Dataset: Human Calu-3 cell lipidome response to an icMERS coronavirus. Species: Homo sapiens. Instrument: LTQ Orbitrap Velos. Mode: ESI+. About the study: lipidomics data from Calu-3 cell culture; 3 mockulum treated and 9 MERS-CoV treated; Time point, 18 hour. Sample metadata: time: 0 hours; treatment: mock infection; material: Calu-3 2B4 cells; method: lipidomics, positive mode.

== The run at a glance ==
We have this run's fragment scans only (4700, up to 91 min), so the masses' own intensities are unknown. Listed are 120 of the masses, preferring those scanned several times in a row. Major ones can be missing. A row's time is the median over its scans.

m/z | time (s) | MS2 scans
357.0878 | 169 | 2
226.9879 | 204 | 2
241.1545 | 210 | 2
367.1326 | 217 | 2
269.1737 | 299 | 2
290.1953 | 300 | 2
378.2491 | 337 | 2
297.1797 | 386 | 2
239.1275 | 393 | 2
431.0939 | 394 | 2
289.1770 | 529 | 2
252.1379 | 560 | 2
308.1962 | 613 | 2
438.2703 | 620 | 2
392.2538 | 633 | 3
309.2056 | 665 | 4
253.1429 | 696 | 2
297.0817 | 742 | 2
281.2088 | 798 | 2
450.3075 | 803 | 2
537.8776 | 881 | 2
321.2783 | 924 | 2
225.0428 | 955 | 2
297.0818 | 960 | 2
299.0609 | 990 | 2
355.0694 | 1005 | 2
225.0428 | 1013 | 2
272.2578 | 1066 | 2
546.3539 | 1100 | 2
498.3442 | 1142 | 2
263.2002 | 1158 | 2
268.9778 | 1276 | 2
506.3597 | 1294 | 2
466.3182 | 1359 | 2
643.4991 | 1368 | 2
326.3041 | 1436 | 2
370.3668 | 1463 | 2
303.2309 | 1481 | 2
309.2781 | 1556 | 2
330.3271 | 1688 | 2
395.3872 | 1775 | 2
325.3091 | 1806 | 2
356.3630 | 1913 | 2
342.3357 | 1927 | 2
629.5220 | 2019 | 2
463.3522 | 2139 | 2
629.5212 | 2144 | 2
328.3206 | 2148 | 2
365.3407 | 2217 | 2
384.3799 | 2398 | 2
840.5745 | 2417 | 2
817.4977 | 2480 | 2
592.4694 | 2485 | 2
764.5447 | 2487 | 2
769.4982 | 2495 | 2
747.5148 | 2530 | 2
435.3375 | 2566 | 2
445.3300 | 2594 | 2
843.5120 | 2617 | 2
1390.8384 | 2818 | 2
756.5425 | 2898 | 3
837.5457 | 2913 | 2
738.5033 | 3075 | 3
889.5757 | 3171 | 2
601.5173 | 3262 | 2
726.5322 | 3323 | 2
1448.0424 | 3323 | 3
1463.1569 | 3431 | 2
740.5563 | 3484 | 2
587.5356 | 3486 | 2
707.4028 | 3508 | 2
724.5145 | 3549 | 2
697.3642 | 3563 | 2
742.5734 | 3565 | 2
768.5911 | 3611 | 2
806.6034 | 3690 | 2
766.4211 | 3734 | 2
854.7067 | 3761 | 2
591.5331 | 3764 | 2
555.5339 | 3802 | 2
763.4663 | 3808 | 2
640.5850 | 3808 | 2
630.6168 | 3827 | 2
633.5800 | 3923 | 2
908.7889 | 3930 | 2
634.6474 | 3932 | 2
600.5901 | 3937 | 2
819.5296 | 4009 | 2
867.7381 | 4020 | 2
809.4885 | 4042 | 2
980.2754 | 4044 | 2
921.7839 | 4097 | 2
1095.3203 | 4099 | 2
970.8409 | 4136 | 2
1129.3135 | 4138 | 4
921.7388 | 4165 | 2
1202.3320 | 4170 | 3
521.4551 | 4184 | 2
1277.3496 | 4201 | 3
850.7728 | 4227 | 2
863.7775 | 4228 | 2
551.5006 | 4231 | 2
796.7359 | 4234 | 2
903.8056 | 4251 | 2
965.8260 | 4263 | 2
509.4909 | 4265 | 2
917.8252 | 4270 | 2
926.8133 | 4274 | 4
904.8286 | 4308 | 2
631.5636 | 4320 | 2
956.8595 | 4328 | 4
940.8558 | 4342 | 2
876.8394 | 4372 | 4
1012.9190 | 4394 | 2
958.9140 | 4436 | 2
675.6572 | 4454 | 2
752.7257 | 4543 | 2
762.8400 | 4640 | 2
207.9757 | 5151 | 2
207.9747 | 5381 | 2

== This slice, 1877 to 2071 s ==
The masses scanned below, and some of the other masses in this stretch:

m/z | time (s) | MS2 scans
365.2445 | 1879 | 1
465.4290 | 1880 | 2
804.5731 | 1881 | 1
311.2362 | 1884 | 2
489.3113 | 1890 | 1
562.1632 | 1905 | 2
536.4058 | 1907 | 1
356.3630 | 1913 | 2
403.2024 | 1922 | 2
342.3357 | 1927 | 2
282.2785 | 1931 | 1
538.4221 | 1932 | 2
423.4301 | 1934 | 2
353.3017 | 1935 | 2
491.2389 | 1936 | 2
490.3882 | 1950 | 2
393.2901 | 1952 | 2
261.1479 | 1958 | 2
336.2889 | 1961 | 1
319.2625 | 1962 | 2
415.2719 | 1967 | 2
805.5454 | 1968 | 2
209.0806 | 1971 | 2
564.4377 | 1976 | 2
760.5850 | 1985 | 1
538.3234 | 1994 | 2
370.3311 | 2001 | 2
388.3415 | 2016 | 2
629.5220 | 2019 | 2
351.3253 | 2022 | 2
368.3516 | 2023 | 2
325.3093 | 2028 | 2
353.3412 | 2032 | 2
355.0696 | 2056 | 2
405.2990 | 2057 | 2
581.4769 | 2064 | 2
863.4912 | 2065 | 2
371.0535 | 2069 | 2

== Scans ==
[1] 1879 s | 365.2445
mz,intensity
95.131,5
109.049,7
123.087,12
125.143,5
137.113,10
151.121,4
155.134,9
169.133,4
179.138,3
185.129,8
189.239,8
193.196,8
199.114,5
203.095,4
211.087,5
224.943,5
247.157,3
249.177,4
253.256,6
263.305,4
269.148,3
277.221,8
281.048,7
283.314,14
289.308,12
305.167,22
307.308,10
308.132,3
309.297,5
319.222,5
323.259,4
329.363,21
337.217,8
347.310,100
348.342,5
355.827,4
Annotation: Best ion formula, uncertain: C23H34NaO2+. This ion alone may not settle the call.

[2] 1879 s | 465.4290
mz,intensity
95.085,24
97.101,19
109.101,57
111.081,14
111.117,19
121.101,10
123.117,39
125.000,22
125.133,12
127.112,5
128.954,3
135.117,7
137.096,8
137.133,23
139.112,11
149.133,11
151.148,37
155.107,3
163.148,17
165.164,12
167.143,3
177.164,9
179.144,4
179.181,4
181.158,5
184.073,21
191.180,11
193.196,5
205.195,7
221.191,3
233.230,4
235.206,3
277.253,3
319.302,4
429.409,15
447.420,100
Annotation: Composition C30H57O3+; not identified further. (p = 0.97).
Peak formulas, by exact mass: 447.420 C30H55O2+ | 429.409 C30H53O+ | 205.195 C15H25+ | 193.196 C14H25+ | 191.180 C14H23+ | 177.164 C13H21+ | 165.164 C12H21+ | 163.148 C12H19+ | 151.148 C11H19+ | 149.133 C11H17+ | 139.112 C9H15O+ | 137.133 C10H17+ | 137.096 C9H13O+ | 135.117 C10H15+ | 127.112 C8H15O+ | 125.133 C9H17+ | 123.117 C9H15+ | 121.101 C9H13+ | 111.117 C8H15+ | 111.081 C7H11O+ | 109.101 C8H13+ | 97.101 C7H13+ | 95.085 C7H11+

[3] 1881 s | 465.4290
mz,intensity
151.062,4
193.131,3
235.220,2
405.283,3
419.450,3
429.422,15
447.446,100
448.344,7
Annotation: Composition C30H57O3+; not identified further. This scan alone may not settle the call. Much of the strong signal is not assigned to this ion.

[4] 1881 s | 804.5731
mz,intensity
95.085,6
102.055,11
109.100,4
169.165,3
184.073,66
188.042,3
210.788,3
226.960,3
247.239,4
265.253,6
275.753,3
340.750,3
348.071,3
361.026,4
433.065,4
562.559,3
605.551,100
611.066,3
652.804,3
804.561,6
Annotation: C43H83NO10P+; most likely C43H82NO10P as [M+H]+. No structure assigned. (p = 0.96).
Peak formulas, by exact mass: 605.551 C39H73O4+ | 265.253 C18H33O+ | 184.073 C5H15NO4P+ | 102.055 C4H8NO2+ | 95.085 C7H11+

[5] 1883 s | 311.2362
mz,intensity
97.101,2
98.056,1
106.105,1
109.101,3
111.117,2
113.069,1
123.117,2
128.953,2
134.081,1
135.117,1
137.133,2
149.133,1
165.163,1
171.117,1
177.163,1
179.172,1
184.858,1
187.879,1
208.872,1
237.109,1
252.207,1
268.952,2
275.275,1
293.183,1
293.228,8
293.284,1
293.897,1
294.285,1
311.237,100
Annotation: Composition C22H31O+; not identified further. (p = 0.95).
Ranked candidates: CC(=CC=O)C=C1C=C(C=CC2=C(C)CCCC2(C)C)CCC1 as [M+H]+, p=15% | CC(C=CC1=C(C)CCCC1(C)C)=CC=C1CCC(C=O)=C1C as [M+H]+, p=9% | CC(C=CC1=C(C)CCCC1(C)C)=C1C=CCC(=CC=O)CC1 as [M+H]+, p=7% | CC12CCC(O)CC1CCC1C2CCC23CC=CC(=O)C2CCC13 as [M+H-H2O]+, p=5% | none of these, p=64%
Peak formulas, by exact mass: 311.237 precursor | 293.228 C22H29+ | 177.163 C13H21+ | 171.117 C13H15+ | 165.163 C12H21+ | 149.133 C11H17+ | 137.133 C10H17+ | 135.117 C10H15+ | 123.117 C9H15+ | 111.117 C8H15+ | 109.101 C8H13+ | 97.101 C7H13+

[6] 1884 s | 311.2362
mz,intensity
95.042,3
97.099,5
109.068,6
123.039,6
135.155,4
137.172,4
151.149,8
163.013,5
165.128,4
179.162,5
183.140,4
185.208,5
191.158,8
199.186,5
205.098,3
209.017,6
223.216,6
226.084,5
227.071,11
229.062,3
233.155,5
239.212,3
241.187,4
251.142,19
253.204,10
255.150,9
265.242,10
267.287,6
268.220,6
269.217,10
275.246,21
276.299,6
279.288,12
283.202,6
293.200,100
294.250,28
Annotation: Composition C22H31O+; not identified further. This scan alone may not settle the call. Much of the strong signal is not assigned to this ion.

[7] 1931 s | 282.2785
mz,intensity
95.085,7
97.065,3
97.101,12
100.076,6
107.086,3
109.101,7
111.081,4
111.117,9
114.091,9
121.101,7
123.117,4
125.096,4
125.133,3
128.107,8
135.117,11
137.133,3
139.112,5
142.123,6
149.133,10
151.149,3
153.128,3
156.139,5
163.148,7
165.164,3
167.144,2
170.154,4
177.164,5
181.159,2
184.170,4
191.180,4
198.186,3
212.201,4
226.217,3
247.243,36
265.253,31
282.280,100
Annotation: FA 18:1 amide, C18H35NO, [M+H]+ (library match).
Peak formulas, by exact mass: 282.280 precursor | 265.253 C18H33O+ | 247.243 C18H31+ | 226.217 C14H28NO+ | 212.201 C13H26NO+ | 198.186 C12H24NO+ | 184.170 C11H22NO+ | 181.159 C12H21O+ | 170.154 C10H20NO+ | 167.144 C11H19O+ | 165.164 C12H21+ | 156.139 C9H18NO+ | 153.128 C10H17O+ | 151.149 C11H19+ | 149.133 C11H17+ | 142.123 C8H16NO+ | 139.112 C9H15O+ | 137.133 C10H17+ | 135.117 C10H15+ | 128.107 C7H14NO+ | 125.133 C9H17+ | 125.096 C8H13O+ | 123.117 C9H15+ | 121.101 C9H13+ | 114.091 C6H12NO+ | 111.117 C8H15+ | 111.081 C7H11O+ | 109.101 C8H13+ | 107.086 C8H11+ | 100.076 C5H10NO+ | 97.101 C7H13+ | 97.065 C6H9O+ | 95.085 C7H11+

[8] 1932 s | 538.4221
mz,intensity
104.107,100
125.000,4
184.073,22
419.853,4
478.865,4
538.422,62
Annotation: C28H61NO6P+; most likely C28H60NO6P as [M+H]+. No structure assigned. (p = 0.97).
Peak formulas, by exact mass: 538.422 precursor | 184.073 C5H15NO4P+ | 104.107 C5H14NO+

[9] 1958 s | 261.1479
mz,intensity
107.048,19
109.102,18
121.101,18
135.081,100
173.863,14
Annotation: Composition C16H21O3+; not identified further. (p = 0.98).
Peak formulas, by exact mass: 135.081 C9H11O+ | 121.101 C9H13+ | 109.102 C8H13+ | 107.048 C7H7O+

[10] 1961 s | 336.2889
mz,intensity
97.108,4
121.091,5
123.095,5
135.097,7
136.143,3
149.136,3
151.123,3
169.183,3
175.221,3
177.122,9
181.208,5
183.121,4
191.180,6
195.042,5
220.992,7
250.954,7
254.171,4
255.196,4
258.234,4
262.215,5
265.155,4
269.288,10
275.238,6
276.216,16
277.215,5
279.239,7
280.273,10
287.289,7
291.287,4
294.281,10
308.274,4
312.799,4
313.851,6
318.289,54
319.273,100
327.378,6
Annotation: Best ion formula, uncertain: C21H38NO2+. Much of the strong signal is not assigned to this ion.

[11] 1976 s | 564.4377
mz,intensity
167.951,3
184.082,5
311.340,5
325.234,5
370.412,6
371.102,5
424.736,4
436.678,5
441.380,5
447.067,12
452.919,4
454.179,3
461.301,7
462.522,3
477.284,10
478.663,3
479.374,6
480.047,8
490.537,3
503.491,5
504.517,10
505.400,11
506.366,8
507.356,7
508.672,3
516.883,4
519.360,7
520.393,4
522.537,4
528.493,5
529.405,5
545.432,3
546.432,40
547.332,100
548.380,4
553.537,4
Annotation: Composition C30H63NO6P+; not identified further. This scan alone may not settle the call.

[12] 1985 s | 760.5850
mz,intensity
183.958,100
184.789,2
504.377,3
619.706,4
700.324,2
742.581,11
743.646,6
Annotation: Best ion formula, uncertain: C42H83NO8P+. This scan alone may not settle the call. Much of the strong signal is not assigned to this ion.

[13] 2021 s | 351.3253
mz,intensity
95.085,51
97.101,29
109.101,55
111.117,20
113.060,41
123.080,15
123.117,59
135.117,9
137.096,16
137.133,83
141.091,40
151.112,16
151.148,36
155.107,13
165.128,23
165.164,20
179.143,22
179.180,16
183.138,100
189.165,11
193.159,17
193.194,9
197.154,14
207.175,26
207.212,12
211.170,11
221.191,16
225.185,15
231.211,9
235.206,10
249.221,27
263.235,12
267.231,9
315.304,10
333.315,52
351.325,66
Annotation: Composition C23H43O2+; not identified further. (p = 0.98).
Peak formulas, by exact mass: 351.325 precursor | 333.315 C23H41O+ | 315.304 C23H39+ | 267.231 C17H31O2+ | 249.221 C17H29O+ | 235.206 C16H27O+ | 225.185 C14H25O2+ | 221.191 C15H25O+ | 211.170 C13H23O2+ | 207.212 C15H27+ | 207.175 C14H23O+ | 197.154 C12H21O2+ | 193.194 C14H25+ | 193.159 C13H21O+ | 183.138 C11H19O2+ | 179.180 C13H23+ | 179.143 C12H19O+ | 165.164 C12H21+ | 165.128 C11H17O+ | 155.107 C9H15O2+ | 151.148 C11H19+ | 151.112 C10H15O+ | 141.091 C8H13O2+ | 137.133 C10H17+ | 137.096 C9H13O+ | 135.117 C10H15+ | 123.117 C9H15+ | 123.080 C8H11O+ | 113.060 C6H9O2+ | 111.117 C8H15+ | 109.101 C8H13+ | 97.101 C7H13+ | 95.085 C7H11+

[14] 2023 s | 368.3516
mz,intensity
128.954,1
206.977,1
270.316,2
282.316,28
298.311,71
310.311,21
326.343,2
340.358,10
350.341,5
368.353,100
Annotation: Composition C23H46NO2+; not identified further. (p = 0.99).
Peak formulas, by exact mass: 368.353 precursor | 350.341 C23H44NO+ | 340.358 C22H46NO+ | 310.311 C20H40NO+ | 298.311 C19H40NO+ | 282.316 C19H40N+

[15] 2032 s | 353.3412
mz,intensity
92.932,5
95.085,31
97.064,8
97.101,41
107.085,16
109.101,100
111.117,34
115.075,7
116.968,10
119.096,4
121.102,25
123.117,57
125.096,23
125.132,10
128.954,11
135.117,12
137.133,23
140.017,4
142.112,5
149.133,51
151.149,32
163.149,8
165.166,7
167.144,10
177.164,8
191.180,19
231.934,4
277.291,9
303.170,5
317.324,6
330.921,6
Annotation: C23H45O2+; most likely C23H44O2 as [M+H]+. No structure assigned. (p = 0.89).
Peak formulas, by exact mass: 191.180 C14H23+ | 177.164 C13H21+ | 167.144 C11H19O+ | 163.149 C12H19+ | 151.149 C11H19+ | 149.133 C11H17+ | 137.133 C10H17+ | 135.117 C10H15+ | 125.132 C9H17+ | 125.096 C8H13O+ | 123.117 C9H15+ | 121.102 C9H13+ | 115.075 C6H11O2+ | 111.117 C8H15+ | 109.101 C8H13+ | 107.085 C8H11+ | 97.101 C7H13+ | 97.064 C6H9O+ | 95.085 C7H11+

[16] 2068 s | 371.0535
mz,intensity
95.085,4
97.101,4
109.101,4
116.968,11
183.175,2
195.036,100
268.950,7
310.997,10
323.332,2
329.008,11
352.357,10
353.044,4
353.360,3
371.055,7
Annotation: Likely metal adduct ion. This scan alone may not settle the call. (p = 0.76)

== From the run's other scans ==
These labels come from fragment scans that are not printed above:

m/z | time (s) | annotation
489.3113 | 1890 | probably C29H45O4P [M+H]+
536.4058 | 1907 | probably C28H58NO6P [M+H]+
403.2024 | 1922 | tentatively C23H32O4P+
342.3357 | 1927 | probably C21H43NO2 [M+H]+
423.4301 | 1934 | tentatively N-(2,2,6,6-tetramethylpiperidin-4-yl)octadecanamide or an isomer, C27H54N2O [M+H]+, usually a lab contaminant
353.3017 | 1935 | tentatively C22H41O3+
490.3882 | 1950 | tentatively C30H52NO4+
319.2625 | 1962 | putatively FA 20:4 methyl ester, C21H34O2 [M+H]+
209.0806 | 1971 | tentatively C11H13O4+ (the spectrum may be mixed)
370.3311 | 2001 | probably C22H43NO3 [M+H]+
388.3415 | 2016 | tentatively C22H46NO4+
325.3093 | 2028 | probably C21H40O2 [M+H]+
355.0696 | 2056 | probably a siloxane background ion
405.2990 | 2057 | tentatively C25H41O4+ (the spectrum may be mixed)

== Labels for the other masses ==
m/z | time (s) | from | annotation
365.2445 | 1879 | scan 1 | tentatively C23H34NaO2+
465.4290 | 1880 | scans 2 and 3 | C30H57O3+
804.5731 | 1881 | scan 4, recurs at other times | probably C43H82NO10P [M+H]+ (perhaps background, or a peak's tail)
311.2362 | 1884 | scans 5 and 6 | C22H31O+
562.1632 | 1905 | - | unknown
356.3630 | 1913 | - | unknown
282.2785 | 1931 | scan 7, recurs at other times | putatively FA 18:1 amide, C18H35NO [M+H]+, usually a lab contaminant (perhaps background, or a peak's tail)
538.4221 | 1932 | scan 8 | probably C28H60NO6P [M+H]+
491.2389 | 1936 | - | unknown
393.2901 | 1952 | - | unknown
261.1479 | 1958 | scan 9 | C16H21O3+
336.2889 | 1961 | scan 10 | tentatively C21H38NO2+ (the spectrum may be mixed)
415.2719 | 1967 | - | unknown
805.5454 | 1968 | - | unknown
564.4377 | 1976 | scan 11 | probably C30H63NO6P+
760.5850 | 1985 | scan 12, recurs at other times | tentatively C42H83NO8P+ (the spectrum may be mixed) (perhaps background, or a peak's tail)
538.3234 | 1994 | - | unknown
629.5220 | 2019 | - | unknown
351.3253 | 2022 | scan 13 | C23H43O2+
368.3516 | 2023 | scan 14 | C23H46NO2+
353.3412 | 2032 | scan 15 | probably C23H44O2 [M+H]+
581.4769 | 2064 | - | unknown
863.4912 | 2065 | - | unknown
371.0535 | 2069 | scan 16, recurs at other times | probably a metal adduct ion (perhaps background, or a peak's tail)